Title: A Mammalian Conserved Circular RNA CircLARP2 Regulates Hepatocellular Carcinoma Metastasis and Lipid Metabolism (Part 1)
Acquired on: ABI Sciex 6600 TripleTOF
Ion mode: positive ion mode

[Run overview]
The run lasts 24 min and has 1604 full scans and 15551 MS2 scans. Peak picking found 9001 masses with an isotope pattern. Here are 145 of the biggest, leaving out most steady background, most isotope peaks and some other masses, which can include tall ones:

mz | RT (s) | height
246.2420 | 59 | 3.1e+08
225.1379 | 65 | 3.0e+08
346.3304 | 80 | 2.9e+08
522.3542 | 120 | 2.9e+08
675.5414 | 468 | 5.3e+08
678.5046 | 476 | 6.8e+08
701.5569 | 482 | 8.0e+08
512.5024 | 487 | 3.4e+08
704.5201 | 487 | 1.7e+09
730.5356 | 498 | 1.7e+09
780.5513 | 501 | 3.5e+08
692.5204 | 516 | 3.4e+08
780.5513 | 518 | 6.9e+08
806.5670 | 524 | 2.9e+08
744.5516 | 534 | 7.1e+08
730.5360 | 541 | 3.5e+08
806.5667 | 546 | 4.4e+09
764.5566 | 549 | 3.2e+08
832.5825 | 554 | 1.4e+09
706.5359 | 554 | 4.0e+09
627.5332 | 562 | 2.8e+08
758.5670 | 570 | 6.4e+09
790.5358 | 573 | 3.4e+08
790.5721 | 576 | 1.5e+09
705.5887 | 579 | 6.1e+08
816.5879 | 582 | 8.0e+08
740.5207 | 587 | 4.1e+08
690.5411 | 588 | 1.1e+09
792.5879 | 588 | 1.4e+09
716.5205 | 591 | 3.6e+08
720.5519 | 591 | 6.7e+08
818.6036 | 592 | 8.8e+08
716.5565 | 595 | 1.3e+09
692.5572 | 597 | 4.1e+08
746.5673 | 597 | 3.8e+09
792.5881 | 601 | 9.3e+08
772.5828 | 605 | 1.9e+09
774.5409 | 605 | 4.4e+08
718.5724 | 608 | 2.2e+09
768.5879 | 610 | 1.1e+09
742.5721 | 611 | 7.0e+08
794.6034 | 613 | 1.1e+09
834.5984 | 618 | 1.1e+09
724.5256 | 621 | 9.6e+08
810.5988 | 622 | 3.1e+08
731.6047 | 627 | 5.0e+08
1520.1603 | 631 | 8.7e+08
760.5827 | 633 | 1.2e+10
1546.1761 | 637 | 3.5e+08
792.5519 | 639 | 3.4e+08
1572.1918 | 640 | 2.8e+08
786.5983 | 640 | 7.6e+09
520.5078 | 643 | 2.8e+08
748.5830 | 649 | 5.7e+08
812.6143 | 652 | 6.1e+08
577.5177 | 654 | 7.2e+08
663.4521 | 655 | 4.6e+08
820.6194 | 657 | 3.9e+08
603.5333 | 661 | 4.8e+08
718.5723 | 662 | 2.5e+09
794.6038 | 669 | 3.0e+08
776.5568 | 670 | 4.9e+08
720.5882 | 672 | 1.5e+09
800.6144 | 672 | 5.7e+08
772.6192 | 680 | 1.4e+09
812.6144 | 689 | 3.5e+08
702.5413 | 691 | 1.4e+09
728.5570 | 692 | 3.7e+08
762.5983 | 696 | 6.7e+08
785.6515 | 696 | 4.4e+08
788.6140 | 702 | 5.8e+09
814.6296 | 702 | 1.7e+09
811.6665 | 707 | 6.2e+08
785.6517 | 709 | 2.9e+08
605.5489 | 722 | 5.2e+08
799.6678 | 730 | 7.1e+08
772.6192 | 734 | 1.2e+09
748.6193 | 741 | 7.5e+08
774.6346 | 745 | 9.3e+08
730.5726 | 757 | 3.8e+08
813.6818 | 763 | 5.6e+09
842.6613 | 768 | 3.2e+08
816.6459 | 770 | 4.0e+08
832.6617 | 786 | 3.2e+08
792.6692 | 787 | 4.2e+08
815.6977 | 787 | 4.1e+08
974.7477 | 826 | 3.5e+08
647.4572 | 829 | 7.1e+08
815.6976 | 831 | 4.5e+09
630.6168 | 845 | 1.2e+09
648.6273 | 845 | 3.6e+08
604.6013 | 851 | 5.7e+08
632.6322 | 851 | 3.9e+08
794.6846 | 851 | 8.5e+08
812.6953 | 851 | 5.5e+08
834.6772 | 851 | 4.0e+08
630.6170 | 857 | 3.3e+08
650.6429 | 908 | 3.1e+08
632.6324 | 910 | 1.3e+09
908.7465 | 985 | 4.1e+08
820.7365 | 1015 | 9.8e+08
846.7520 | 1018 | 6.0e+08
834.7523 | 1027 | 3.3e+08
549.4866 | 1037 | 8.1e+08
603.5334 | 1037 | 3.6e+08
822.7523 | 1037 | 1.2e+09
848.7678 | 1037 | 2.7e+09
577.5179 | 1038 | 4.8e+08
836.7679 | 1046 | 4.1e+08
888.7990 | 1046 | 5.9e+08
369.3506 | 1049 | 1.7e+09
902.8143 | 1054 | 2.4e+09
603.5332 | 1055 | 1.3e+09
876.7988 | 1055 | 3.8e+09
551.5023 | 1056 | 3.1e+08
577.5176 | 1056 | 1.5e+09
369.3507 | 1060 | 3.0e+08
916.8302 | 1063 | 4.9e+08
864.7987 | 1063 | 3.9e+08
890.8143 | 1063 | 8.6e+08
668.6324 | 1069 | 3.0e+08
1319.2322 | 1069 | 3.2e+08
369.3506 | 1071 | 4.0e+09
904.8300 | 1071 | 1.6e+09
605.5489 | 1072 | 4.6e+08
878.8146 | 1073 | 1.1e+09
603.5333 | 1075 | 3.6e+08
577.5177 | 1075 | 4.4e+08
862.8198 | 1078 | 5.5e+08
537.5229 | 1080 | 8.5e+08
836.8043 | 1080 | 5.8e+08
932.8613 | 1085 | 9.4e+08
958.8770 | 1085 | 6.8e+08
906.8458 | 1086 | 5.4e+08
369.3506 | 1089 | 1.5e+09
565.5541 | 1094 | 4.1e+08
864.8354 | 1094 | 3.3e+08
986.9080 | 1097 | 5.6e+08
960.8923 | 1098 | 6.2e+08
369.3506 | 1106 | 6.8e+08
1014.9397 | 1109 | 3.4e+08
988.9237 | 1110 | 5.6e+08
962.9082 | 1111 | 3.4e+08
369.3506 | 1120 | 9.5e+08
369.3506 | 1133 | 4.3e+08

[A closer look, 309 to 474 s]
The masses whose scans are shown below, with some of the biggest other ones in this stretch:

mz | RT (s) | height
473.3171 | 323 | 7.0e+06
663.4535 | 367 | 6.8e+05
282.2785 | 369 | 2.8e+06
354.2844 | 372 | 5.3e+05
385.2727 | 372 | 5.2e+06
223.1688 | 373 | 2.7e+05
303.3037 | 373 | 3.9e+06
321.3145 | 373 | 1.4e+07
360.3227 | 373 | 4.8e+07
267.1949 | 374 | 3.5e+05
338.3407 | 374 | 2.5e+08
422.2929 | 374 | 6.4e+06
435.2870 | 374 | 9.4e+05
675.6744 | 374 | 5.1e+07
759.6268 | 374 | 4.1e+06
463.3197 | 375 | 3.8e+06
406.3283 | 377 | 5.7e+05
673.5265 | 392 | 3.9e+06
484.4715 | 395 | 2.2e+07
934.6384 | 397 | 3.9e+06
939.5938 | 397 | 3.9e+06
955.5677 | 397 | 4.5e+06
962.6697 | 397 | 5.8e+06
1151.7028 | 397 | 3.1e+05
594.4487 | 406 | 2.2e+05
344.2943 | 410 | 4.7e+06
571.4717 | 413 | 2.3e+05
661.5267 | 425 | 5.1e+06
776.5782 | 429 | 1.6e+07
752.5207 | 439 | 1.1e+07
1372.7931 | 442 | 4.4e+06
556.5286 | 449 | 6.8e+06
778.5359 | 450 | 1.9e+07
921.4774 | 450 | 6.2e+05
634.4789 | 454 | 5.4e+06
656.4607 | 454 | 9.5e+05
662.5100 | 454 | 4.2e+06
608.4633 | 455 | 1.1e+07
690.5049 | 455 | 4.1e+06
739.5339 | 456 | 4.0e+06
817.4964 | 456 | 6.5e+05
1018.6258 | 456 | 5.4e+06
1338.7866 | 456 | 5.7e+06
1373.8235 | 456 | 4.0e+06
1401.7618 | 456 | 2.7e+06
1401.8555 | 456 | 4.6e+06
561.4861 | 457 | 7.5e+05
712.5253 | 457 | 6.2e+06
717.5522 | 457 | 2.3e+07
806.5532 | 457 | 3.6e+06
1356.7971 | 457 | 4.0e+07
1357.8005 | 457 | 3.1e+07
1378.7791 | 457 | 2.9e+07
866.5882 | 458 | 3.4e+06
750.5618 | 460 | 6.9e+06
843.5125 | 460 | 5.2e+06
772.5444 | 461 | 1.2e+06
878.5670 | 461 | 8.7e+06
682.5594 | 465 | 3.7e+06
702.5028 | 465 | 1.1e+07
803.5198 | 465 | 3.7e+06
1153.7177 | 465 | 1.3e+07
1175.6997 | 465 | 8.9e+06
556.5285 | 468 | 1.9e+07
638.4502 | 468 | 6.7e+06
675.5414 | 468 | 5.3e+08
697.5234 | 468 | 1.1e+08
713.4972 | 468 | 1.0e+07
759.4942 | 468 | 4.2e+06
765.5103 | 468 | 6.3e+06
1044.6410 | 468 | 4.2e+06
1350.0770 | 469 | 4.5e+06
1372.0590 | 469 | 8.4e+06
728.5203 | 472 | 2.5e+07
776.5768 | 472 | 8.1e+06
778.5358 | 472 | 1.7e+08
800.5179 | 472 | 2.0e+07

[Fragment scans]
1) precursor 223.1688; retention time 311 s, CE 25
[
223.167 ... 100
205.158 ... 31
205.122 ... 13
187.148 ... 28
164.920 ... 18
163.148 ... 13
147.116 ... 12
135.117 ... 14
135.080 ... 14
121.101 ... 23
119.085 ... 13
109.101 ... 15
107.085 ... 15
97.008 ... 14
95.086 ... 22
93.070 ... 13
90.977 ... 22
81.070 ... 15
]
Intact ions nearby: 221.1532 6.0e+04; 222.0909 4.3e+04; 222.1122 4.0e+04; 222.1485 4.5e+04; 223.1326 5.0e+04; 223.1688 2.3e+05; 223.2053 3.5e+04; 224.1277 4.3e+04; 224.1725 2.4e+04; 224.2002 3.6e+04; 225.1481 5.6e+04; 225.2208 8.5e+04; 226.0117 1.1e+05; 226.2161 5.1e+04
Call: Mass differences fit H2O to 205.158, 2 H2O to 187.148, C2H4O2 to 163.148. Formula candidates: C14H23O2+ 0.92. Under C14H23O2+: assigned ions: 205.158 C14H21O+, 187.148 C14H19+, 163.148 C12H19+, 147.116 C11H15+, 135.117 C10H15+, 135.080 C9H11O+, 121.101 C9H13+, 119.085 C9H11+, 109.101 C8H13+, 107.085 C8H11+, 95.086 C7H11+, 93.070 C7H9+, 81.070 C6H9+.

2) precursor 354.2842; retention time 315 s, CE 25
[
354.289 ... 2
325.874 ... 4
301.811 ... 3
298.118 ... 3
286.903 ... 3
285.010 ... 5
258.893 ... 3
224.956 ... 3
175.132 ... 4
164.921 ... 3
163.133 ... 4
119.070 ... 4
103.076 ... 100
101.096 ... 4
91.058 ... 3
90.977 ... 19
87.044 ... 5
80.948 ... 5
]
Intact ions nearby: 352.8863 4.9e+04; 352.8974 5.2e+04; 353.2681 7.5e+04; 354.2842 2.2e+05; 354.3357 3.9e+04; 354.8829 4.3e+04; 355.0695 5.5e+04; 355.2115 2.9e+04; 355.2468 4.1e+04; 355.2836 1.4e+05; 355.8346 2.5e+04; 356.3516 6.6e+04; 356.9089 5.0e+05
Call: Best ion formula, uncertain: C17H40NO6+. (p = 0.67).
Fragment ions: 87.044 C4H7O2+; 103.076 C5H11O2+; 354.289 precursor
Chance of each structure for C17H36O6 [M+NH4]+: CCCCOCCOCCOCOCCOCCOCCCC (0.33); other (0.67)

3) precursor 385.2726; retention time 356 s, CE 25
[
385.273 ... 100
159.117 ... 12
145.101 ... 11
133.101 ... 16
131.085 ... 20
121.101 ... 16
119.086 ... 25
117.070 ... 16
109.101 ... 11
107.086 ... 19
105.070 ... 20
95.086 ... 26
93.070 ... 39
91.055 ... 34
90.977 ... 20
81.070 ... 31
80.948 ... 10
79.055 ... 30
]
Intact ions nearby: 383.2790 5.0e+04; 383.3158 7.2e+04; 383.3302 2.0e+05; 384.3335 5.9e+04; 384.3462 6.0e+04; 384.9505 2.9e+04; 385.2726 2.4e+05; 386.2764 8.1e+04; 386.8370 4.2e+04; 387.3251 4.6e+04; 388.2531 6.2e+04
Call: Composition C25H37O3+; not identified further. (p = 1.00).
Fragment ions: 79.055 C6H7+; 81.070 C6H9+; 91.055 C7H7+; 93.070 C7H9+; 95.086 C7H11+; 105.070 C8H9+; 107.086 C8H11+; 109.101 C8H13+; 117.070 C9H9+; 119.086 C9H11+; 121.101 C9H13+; 131.085 C10H11+; 133.101 C10H13+; 145.101 C11H13+; 159.117 C12H15+; 385.273 precursor

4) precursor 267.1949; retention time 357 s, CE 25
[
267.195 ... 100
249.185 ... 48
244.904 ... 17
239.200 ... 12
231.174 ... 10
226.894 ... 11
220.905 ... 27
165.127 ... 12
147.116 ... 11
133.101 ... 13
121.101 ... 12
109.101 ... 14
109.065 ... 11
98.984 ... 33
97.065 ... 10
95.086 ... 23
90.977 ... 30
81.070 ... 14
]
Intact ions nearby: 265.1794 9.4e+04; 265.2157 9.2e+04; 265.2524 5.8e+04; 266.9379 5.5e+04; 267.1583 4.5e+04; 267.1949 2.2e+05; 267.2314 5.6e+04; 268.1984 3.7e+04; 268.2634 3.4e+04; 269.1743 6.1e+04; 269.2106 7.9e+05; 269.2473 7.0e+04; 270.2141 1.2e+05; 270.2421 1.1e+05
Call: Composition C16H27O3+; not identified further. (p = 0.94).
Fragment ions: 81.070 C6H9+; 95.086 C7H11+; 97.065 C6H9O+; 109.065 C7H9O+; 109.101 C8H13+; 121.101 C9H13+; 133.101 C10H13+; 147.116 C11H15+; 165.127 C11H17O+; 231.174 C16H23O+; 249.185 C16H25O2+; 267.195 precursor

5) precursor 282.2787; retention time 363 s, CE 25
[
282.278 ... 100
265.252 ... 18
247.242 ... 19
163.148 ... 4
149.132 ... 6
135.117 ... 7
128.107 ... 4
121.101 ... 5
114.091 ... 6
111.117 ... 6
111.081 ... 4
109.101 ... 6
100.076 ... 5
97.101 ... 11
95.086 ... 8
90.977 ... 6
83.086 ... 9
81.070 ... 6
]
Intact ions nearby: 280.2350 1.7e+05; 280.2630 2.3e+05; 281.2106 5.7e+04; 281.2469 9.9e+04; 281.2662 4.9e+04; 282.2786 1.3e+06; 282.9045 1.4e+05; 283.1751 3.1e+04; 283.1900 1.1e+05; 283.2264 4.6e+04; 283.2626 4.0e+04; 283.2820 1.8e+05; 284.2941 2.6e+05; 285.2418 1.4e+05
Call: C18H36NO+; most likely C18H35NO as [M+H]+. No structure assigned. (p = 0.84).
Fragment ions: 81.070 C6H9+; 83.086 C6H11+; 95.086 C7H11+; 97.101 C7H13+; 100.076 C5H10NO+; 109.101 C8H13+; 111.081 C7H11O+; 111.117 C8H15+; 114.091 C6H12NO+; 121.101 C9H13+; 128.107 C7H14NO+; 135.117 C10H15+; 149.132 C11H17+; 247.242 C18H31+; 265.252 C18H33O+; 282.278 precursor

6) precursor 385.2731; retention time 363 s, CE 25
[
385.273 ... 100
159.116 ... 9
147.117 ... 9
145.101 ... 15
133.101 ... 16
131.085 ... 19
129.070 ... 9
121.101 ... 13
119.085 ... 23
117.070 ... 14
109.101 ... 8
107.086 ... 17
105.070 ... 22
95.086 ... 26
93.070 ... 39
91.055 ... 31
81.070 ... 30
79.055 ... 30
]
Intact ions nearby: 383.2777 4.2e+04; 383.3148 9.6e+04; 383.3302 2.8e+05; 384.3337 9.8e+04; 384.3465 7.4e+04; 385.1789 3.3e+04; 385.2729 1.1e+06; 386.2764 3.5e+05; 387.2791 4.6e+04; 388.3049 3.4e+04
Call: Composition C25H37O3+; not identified further. (p = 1.00).
Fragment ions: 79.055 C6H7+; 81.070 C6H9+; 91.055 C7H7+; 93.070 C7H9+; 95.086 C7H11+; 105.070 C8H9+; 107.086 C8H11+; 109.101 C8H13+; 117.070 C9H9+; 119.085 C9H11+; 121.101 C9H13+; 129.070 C10H9+; 131.085 C10H11+; 133.101 C10H13+; 145.101 C11H13+; 147.117 C11H15+; 159.116 C12H15+; 385.273 precursor

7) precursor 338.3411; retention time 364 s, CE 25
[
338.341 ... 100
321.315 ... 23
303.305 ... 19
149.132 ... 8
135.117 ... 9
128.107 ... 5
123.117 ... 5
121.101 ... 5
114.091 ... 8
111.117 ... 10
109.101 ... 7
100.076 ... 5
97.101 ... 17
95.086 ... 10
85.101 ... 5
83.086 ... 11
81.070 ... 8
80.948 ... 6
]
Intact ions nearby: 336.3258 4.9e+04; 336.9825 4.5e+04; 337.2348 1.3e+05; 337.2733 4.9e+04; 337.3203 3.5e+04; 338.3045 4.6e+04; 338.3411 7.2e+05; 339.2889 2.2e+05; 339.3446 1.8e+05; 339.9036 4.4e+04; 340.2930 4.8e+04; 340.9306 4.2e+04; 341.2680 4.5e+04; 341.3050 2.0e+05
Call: C22H44NO+; most likely C22H43NO as [M+H]+. No structure assigned. (p = 0.97). Class: Fatty Acyls.
Fragment ions: 81.070 C6H9+; 83.086 C6H11+; 85.101 C6H13+; 95.086 C7H11+; 97.101 C7H13+; 100.076 C5H10NO+; 109.101 C8H13+; 111.117 C8H15+; 114.091 C6H12NO+; 121.101 C9H13+; 123.117 C9H15+; 128.107 C7H14NO+; 135.117 C10H15+; 149.132 C11H17+; 303.305 C22H39+; 321.315 C22H41O+; 338.341 precursor

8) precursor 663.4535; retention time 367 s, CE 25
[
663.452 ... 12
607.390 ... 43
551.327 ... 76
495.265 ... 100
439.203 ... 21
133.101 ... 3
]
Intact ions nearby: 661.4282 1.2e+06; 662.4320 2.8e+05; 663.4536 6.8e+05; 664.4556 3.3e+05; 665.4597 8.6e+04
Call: Putatively Tris(2,4-di-tert-butylphenyl)phosphate (C42H63O4P, [M+H]+): c1c(C(C)(C)C)ccc(OP(=O)(Oc2ccc(C(C)(C)C)cc2C(C)(C)C)Oc2ccc(C(C)(C)C)cc2C(C)(C)C)c1C(C)(C)C.
Fragment ions: 439.203 C26H32O4P+; 495.265 C30H40O4P+; 551.327 C34H48O4P+; 607.390 C38H56O4P+; 663.452 precursor

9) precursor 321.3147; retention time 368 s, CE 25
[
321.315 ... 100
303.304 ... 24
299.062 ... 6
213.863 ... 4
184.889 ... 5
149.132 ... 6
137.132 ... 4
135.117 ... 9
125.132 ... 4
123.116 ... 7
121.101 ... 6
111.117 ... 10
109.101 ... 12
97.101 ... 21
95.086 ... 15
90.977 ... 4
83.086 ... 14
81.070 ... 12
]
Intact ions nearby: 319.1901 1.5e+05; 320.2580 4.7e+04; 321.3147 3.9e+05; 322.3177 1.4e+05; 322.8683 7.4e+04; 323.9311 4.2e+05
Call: Elutes with scan 7, and together they fit one molecule, C22H43NO, as [M+H]+ there and [M+H-NH3]+ here. That would make the ion C22H41O+.
Fragment ions: 81.070 C6H9+; 83.086 C6H11+; 95.086 C7H11+; 97.101 C7H13+; 109.101 C8H13+; 111.117 C8H15+; 121.101 C9H13+; 123.116 C9H15+; 125.132 C9H17+; 135.117 C10H15+; 137.132 C10H17+; 149.132 C11H17+; 303.304 C22H39+; 321.315 precursor

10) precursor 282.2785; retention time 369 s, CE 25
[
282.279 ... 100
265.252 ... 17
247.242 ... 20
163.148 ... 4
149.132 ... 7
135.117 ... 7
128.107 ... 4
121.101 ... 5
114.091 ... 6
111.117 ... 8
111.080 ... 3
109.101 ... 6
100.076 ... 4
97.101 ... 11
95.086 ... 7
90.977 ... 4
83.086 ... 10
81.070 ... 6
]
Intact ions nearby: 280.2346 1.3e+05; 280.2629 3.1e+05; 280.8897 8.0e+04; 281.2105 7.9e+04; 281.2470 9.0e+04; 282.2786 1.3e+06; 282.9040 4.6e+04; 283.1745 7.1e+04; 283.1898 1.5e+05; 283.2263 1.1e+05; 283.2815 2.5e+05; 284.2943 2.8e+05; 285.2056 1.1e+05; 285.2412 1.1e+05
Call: Composition C18H36NO+; not identified further. (p = 1.00). Class: Fatty Acyls. May be an in-source fragment.
Fragment ions: 81.070 C6H9+; 83.086 C6H11+; 95.086 C7H11+; 97.101 C7H13+; 100.076 C5H10NO+; 109.101 C8H13+; 111.080 C7H11O+; 111.117 C8H15+; 114.091 C6H12NO+; 121.101 C9H13+; 128.107 C7H14NO+; 135.117 C10H15+; 149.132 C11H17+; 247.242 C18H31+; 265.252 C18H33O+; 282.279 precursor

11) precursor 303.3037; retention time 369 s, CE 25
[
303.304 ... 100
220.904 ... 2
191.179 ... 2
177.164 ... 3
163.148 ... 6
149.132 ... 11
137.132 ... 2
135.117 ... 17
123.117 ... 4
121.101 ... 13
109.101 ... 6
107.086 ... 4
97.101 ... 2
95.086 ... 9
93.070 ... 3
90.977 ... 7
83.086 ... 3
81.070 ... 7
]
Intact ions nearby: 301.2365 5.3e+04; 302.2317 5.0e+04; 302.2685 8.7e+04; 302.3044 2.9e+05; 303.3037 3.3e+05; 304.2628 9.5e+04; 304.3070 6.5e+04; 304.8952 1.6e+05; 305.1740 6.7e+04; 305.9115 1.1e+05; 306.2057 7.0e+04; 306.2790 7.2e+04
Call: Comes out with scan 7, whose fragments include this mass, so it may be a piece broken off in the ion source. Going by this scan only: Composition C22H39+; not identified further. May be an in-source fragment. (p = 1.00).
Fragment ions: 81.070 C6H9+; 83.086 C6H11+; 93.070 C7H9+; 95.086 C7H11+; 97.101 C7H13+; 107.086 C8H11+; 109.101 C8H13+; 121.101 C9H13+; 123.117 C9H15+; 135.117 C10H15+; 137.132 C10H17+; 149.132 C11H17+; 163.148 C12H19+; 177.164 C13H21+; 191.179 C14H23+; 303.304 precursor

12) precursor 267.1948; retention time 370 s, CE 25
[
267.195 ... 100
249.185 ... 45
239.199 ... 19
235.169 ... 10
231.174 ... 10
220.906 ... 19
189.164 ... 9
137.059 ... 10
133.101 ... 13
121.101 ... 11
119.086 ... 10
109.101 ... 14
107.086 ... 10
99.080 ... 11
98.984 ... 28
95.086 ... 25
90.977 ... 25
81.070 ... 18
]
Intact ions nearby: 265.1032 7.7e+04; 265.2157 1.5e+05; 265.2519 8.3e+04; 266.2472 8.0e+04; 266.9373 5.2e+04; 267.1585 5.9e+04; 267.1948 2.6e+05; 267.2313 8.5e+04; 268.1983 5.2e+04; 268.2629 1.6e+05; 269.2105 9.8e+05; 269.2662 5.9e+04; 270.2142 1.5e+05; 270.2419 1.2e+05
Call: Composition C16H27O3+; not identified further. (p = 0.94).
Fragment ions: 81.070 C6H9+; 95.086 C7H11+; 99.080 C6H11O+; 107.086 C8H11+; 109.101 C8H13+; 119.086 C9H11+; 121.101 C9H13+; 133.101 C10H13+; 137.059 C8H9O2+; 189.164 C14H21+; 231.174 C16H23O+; 235.169 C15H23O2+; 249.185 C16H25O2+; 267.195 precursor

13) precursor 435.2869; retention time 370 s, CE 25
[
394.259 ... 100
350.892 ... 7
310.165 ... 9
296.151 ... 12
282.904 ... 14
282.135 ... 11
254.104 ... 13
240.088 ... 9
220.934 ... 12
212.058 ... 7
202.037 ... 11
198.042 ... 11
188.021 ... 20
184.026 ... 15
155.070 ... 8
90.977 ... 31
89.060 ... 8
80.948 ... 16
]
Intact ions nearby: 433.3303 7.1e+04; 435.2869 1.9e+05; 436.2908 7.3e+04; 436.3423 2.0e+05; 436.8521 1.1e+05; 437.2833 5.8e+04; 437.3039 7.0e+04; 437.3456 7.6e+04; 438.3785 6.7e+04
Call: Low-mass fragments fit 155.070 C8H11O3+, 89.060 C4H9O2+.

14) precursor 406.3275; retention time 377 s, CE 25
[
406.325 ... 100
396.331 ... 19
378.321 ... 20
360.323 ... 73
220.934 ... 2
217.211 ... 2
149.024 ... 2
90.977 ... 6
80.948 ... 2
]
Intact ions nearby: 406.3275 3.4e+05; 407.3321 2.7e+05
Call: Mass differences fit CH2O2 to 360.323.

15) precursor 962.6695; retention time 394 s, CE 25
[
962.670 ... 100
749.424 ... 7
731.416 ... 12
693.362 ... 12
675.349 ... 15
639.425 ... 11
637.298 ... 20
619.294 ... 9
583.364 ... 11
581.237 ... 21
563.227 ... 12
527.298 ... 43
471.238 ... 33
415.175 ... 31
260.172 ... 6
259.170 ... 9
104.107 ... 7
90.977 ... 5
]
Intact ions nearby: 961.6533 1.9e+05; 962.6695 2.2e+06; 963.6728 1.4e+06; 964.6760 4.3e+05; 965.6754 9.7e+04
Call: Low-mass fragments fit 104.107 C5H14NO+. Commonly read as 104.107 (choline), though other structures fit.

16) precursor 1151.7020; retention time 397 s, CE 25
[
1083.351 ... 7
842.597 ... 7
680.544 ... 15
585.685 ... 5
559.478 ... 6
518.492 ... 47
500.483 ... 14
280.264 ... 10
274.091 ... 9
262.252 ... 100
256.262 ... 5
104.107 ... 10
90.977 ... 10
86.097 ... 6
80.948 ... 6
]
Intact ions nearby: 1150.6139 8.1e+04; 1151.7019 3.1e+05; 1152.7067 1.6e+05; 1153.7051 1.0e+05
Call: Best ion formula, uncertain: C57H103N2O21+. (p = 0.51).
Fragment ions: 86.097 C5H12N+; 104.107 C5H14NO+; 262.252 C18H32N+; 280.264 C18H34NO+; 500.483 C34H62NO+; 518.492 C34H64NO2+

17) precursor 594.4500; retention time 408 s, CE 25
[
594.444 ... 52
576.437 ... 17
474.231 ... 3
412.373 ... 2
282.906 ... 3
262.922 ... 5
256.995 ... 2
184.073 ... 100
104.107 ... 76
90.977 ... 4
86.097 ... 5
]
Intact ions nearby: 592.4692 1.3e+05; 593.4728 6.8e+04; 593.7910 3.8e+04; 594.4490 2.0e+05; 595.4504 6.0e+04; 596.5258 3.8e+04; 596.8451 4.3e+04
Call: Formula candidates: C38H60NO4+ 0.92. Under C38H60NO4+: fragments: 104.107 C5H14NO+, 86.097 C5H12N+.

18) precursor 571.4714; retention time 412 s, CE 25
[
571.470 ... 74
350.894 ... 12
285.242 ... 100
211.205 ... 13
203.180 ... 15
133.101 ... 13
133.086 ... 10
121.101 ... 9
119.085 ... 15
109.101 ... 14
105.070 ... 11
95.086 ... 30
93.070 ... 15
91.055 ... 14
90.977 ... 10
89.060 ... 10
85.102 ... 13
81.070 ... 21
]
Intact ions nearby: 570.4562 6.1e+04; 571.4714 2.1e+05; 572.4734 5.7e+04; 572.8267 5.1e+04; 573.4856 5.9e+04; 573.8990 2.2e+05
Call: Low-mass fragments fit 133.101 C10H13+, 133.086 C6H13O3+, 121.101 C9H13+, 119.085 C9H11+, 109.101 C8H13+, 105.070 C8H9+, 95.086 C7H11+, 93.070 C7H9+, 91.055 C7H7+, 89.060 C4H9O2+, 85.102 C6H13+, 81.070 C6H9+.

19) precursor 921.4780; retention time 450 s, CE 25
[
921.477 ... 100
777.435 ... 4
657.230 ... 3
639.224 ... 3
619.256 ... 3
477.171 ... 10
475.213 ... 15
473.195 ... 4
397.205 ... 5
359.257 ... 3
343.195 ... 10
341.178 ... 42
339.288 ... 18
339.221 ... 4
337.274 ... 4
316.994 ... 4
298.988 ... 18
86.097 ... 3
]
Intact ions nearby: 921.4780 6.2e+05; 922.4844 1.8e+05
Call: Best ion formula, uncertain: C52H76KNaO8P+. This ion alone may not settle the call.

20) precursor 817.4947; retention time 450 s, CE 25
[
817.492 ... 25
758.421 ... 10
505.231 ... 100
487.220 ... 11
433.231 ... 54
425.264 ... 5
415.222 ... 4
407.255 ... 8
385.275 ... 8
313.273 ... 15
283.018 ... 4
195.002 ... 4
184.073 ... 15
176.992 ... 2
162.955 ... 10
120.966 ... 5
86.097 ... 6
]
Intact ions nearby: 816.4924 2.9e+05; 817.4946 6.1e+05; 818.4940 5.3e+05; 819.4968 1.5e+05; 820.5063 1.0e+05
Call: Best ion formula, uncertain: C44H75NaO10P+.

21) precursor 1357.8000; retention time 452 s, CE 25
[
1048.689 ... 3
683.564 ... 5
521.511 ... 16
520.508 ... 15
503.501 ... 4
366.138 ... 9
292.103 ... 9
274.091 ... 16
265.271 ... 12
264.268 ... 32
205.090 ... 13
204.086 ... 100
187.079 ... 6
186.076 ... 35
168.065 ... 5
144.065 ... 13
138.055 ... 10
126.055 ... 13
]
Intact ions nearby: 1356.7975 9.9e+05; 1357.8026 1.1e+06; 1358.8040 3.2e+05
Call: C65H118N3O26+; most likely C65H117N3O26 as [M+H]+. No structure assigned. The selected precursor is its M+1 isotope peak. (p = 0.92)

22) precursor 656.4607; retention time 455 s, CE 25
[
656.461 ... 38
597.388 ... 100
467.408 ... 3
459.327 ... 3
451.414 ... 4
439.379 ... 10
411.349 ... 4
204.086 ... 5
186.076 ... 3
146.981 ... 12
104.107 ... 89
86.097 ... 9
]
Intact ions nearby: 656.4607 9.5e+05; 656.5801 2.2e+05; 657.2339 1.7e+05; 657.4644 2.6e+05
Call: Composition C34H68NNaO7P+; not identified further. (p = 0.98).
Fragment ions: 86.097 C5H12N+; 104.107 C5H14NO+; 146.981 C2H5NaO4P+; 439.379 C27H51O4+; 656.461 precursor

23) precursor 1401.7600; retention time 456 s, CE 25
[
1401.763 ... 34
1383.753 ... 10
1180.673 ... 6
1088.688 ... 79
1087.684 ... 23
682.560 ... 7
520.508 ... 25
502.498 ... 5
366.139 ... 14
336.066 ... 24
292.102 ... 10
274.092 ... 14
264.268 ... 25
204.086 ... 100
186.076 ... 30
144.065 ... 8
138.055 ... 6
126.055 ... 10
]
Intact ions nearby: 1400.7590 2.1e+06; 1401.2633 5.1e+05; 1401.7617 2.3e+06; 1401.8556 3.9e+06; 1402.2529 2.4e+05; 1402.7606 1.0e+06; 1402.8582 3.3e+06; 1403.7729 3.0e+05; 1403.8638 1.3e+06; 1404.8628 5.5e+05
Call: Low-mass fragments fit 144.065 C6H10NO3+, 138.055 C7H8NO2+, 126.055 C6H8NO2+. The spectrum may be mixed.

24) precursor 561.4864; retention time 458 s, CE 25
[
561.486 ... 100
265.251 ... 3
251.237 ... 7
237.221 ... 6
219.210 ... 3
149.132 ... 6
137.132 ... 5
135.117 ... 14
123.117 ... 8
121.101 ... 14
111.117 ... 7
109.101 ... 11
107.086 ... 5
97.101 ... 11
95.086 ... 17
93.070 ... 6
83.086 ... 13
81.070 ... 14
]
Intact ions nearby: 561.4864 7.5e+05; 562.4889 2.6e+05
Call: Best ion formula, uncertain: C36H65O4+.
Fragment ions: 81.070 C6H9+; 83.086 C6H11+; 93.070 C7H9+; 95.086 C7H11+; 97.101 C7H13+; 107.086 C8H11+; 109.101 C8H13+; 111.117 C8H15+; 121.101 C9H13+; 123.117 C9H15+; 135.117 C10H15+; 137.132 C10H17+; 149.132 C11H17+; 219.210 C16H27+; 237.221 C16H29O+; 251.237 C17H31O+; 561.486 precursor

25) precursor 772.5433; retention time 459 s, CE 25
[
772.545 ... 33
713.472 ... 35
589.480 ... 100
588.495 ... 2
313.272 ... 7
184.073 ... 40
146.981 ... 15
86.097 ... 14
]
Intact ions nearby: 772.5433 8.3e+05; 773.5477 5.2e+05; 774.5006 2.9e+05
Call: Likely the lipid PS O-34:0 (C40H80NO9P, [M+Na]+). This ion alone may not settle the call. (p = 0.74).
Fragment ions: 86.097 C5H12N+; 146.981 C2H5NaO4P+; 589.480 C35H66NaO5+; 713.472 C37H71NaO9P+; 772.545 precursor

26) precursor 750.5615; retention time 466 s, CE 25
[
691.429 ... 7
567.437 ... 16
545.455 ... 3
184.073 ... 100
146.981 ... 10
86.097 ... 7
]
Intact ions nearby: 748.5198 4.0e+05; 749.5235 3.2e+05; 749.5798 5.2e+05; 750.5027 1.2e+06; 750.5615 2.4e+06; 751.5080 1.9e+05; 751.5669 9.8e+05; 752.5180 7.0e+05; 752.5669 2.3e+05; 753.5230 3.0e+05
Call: Appears at about the same time as scan 25, and together they fit one molecule, C40H80NO9P, as [M+Na]+ there and [M+H]+ here. So this ion is probably C40H81NO9P+.
Fragment ions: 86.097 C5H12N+; 184.073 C5H15NO4P+; 567.437 C30H64O7P+

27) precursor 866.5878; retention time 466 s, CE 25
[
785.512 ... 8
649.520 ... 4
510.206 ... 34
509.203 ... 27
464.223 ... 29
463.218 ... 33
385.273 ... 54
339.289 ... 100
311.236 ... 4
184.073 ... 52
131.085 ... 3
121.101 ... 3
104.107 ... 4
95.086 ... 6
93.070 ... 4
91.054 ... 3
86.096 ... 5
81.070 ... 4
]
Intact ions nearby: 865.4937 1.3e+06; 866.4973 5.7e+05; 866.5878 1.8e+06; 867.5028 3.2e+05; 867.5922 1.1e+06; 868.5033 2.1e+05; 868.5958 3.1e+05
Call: Tentatively the lipid PS 42:5 (C48H84NO10P, [M+H]+). (p = 0.58).
Fragment ions: 81.070 C6H9+; 86.096 C5H12N+; 95.086 C7H11+; 104.107 C5H14NO+; 184.073 C5H15NO4P+; 339.289 C21H39O3+; 385.273 C18H42O6P+; 785.512 C46H74O8P+

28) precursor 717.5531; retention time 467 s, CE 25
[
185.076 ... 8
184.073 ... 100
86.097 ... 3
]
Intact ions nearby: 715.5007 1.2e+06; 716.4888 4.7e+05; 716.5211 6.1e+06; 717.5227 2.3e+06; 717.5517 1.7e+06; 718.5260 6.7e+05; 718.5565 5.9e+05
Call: Best ion formula, uncertain: C39H78N2O7P+. The spectrum may be mixed.
Fragment ions: 184.073 C5H15NO4P+

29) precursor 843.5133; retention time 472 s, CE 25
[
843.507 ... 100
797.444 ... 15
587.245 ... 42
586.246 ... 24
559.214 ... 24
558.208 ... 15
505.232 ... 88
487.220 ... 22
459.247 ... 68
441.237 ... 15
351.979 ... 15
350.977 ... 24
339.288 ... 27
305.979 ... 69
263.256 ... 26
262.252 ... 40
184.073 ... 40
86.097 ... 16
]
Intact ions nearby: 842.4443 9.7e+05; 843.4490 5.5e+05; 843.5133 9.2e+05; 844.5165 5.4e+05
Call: Low-mass fragments fit 86.097 C5H12N+.

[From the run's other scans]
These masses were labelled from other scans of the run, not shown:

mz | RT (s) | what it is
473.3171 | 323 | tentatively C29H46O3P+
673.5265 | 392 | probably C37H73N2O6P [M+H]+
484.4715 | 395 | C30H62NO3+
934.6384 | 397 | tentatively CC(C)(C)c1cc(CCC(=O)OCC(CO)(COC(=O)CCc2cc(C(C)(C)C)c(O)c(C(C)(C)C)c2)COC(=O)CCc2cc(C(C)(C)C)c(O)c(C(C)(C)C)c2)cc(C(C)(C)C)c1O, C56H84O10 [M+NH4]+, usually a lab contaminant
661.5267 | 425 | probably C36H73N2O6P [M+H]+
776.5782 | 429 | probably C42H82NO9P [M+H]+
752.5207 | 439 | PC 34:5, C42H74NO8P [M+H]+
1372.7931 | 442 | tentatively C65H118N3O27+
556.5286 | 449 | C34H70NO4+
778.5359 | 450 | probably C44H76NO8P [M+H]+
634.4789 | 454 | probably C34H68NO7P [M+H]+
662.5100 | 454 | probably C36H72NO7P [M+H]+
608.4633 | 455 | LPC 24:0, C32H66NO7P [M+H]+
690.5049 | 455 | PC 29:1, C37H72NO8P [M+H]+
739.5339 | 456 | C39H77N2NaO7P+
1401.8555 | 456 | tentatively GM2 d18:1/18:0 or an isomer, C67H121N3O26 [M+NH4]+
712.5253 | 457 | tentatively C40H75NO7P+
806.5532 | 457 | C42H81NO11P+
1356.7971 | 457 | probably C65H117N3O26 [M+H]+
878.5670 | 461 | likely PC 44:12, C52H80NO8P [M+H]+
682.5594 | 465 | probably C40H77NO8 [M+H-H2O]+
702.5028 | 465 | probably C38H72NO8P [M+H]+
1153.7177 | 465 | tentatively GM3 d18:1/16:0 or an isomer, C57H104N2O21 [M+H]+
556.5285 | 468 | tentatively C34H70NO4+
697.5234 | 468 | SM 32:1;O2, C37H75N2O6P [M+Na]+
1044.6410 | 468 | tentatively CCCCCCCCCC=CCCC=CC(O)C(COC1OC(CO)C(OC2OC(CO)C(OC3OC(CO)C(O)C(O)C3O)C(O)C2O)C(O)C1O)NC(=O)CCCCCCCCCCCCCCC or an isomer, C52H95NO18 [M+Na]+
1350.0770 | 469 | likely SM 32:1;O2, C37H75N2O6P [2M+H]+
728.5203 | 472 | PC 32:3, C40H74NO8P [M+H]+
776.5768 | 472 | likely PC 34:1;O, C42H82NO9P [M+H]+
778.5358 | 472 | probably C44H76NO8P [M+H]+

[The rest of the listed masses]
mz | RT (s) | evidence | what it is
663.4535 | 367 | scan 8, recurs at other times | putatively Tris(2,4-di-tert-butylphenyl)phosphate, C42H63O4P [M+H]+, usually a lab contaminant (perhaps background, or a peak's tail)
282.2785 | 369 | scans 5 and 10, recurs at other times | probably C18H35NO [M+H]+ (perhaps background, or a peak's tail)
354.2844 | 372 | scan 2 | tentatively C17H40NO6+
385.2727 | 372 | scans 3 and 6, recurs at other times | C25H37O3+ (perhaps background, or a peak's tail)
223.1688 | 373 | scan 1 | not assigned
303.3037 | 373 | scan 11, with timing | C22H39+, probably an in-source fragment of the molecule that gives 338.3407 (C22H43NO)
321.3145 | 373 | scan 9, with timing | probably [M+H-NH3]+ of the molecule that gives 338.3407 (C22H43NO)
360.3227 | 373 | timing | probably [M+Na]+ of the molecule that gives 338.3407 (C22H43NO)
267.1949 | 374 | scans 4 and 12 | C16H27O3+
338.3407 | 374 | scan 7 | probably C22H43NO [M+H]+
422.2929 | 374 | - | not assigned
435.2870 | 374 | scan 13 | not assigned
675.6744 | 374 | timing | probably [2M+H]+ of the molecule that gives 338.3407 (C22H43NO)
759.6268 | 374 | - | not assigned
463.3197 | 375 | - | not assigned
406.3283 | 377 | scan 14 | not assigned
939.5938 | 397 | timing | probably [M+Na]+ of the molecule that gives 934.6384 (C56H84O10), usually a lab contaminant
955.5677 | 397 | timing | probably [M+K]+ of the molecule that gives 934.6384 (C56H84O10), usually a lab contaminant
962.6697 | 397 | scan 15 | not assigned
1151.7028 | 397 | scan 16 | tentatively C57H103N2O21+
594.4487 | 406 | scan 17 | not assigned
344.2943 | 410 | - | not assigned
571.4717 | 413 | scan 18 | not assigned
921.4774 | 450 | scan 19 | tentatively C52H76KNaO8P+
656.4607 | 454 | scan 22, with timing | probably [M+Na]+ of the molecule that gives 634.4789 (C34H68NO7P)
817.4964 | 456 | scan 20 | tentatively C44H75NaO10P+
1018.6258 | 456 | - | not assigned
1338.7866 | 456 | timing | probably [M+H-H2O]+ of the molecule that gives 1356.7971 (C65H117N3O26)
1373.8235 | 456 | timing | probably [M+NH4]+ of the molecule that gives 1356.7971 (C65H117N3O26)
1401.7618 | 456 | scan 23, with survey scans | probably an isotope peak of 1400.7600
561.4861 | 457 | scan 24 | tentatively C36H65O4+
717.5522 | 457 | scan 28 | tentatively C39H78N2O7P+ (the spectrum may be mixed)
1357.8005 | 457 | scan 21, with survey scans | probably an isotope peak of 1356.7971
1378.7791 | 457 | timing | probably [M+Na]+ of the molecule that gives 1356.7971 (C65H117N3O26)
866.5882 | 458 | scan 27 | tentatively PS 42:5, C48H84NO10P [M+H]+
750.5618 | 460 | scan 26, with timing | probably [M+H]+ of the molecule that gives 772.5444 (likely PS O-34:0)
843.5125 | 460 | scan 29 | not assigned
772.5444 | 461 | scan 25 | likely PS O-34:0, C40H80NO9P [M+Na]+
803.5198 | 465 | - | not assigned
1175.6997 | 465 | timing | probably [M+Na]+ of the molecule that gives 1153.7177 (tentatively GM3 d18:1/16:0 or an isomer)
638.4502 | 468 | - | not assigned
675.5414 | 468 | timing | probably [M+H]+ of the molecule that gives 697.5234 (SM 32:1;O2)
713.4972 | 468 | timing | probably [M+K]+ of the molecule that gives 697.5234 (SM 32:1;O2)
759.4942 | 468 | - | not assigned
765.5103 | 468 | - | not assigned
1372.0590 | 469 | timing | probably [2M+Na]+ of the molecule that gives 697.5234 (SM 32:1;O2)
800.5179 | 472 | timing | probably [M+Na]+ of the molecule that gives 778.5358 (C44H76NO8P)

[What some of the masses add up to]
- At 374 s, 5 masses probably come from one molecule, C22H43NO: 338.3407 [M+H]+, 360.3227 [M+Na]+, 675.6744 [2M+H]+, 321.3145 [M+H-NH3]+ and 303.3037 fragment.
- At 397 s, 3 masses probably come from one molecule, tentatively CC(C)(C)c1cc(CCC(=O)OCC(CO)(COC(=O)CCc2cc(C(C)(C)C)c(O)c(C(C)(C)C)c2)COC(=O)CCc2cc(C(C)(C)C)c(O)c(C(C)(C)C)c2)cc(C(C)(C)C)c1O (C56H84O10), usually a lab contaminant: 934.6384 [M+NH4]+, 939.5938 [M+Na]+ and 955.5677 [M+K]+.
- At 454 s, 2 masses probably come from one molecule, C34H68NO7P: 634.4789 [M+H]+ and 656.4607 [M+Na]+.
- At 457 s, 4 masses probably come from one molecule, C65H117N3O26: 1356.7971 [M+H]+, 1378.7791 [M+Na]+, 1373.8235 [M+NH4]+ and 1338.7866 [M+H-H2O]+.
- At 461 s, 2 masses probably come from one molecule, likely PS O-34:0 (C40H80NO9P): 772.5444 [M+Na]+ and 750.5618 [M+H]+.
- At 465 s, 2 masses probably come from one molecule, tentatively GM3 d18:1/16:0 or an isomer (C57H104N2O21): 1153.7177 [M+H]+ and 1175.6997 [M+Na]+.
- At 468 s, 4 masses probably come from one molecule, SM 32:1;O2 (C37H75N2O6P): 697.5234 [M+Na]+, 675.5414 [M+H]+, 713.4972 [M+K]+ and 1372.0590 [2M+Na]+.
- At 472 s, 2 masses probably come from one molecule, C44H76NO8P: 778.5358 [M+H]+ and 800.5179 [M+Na]+.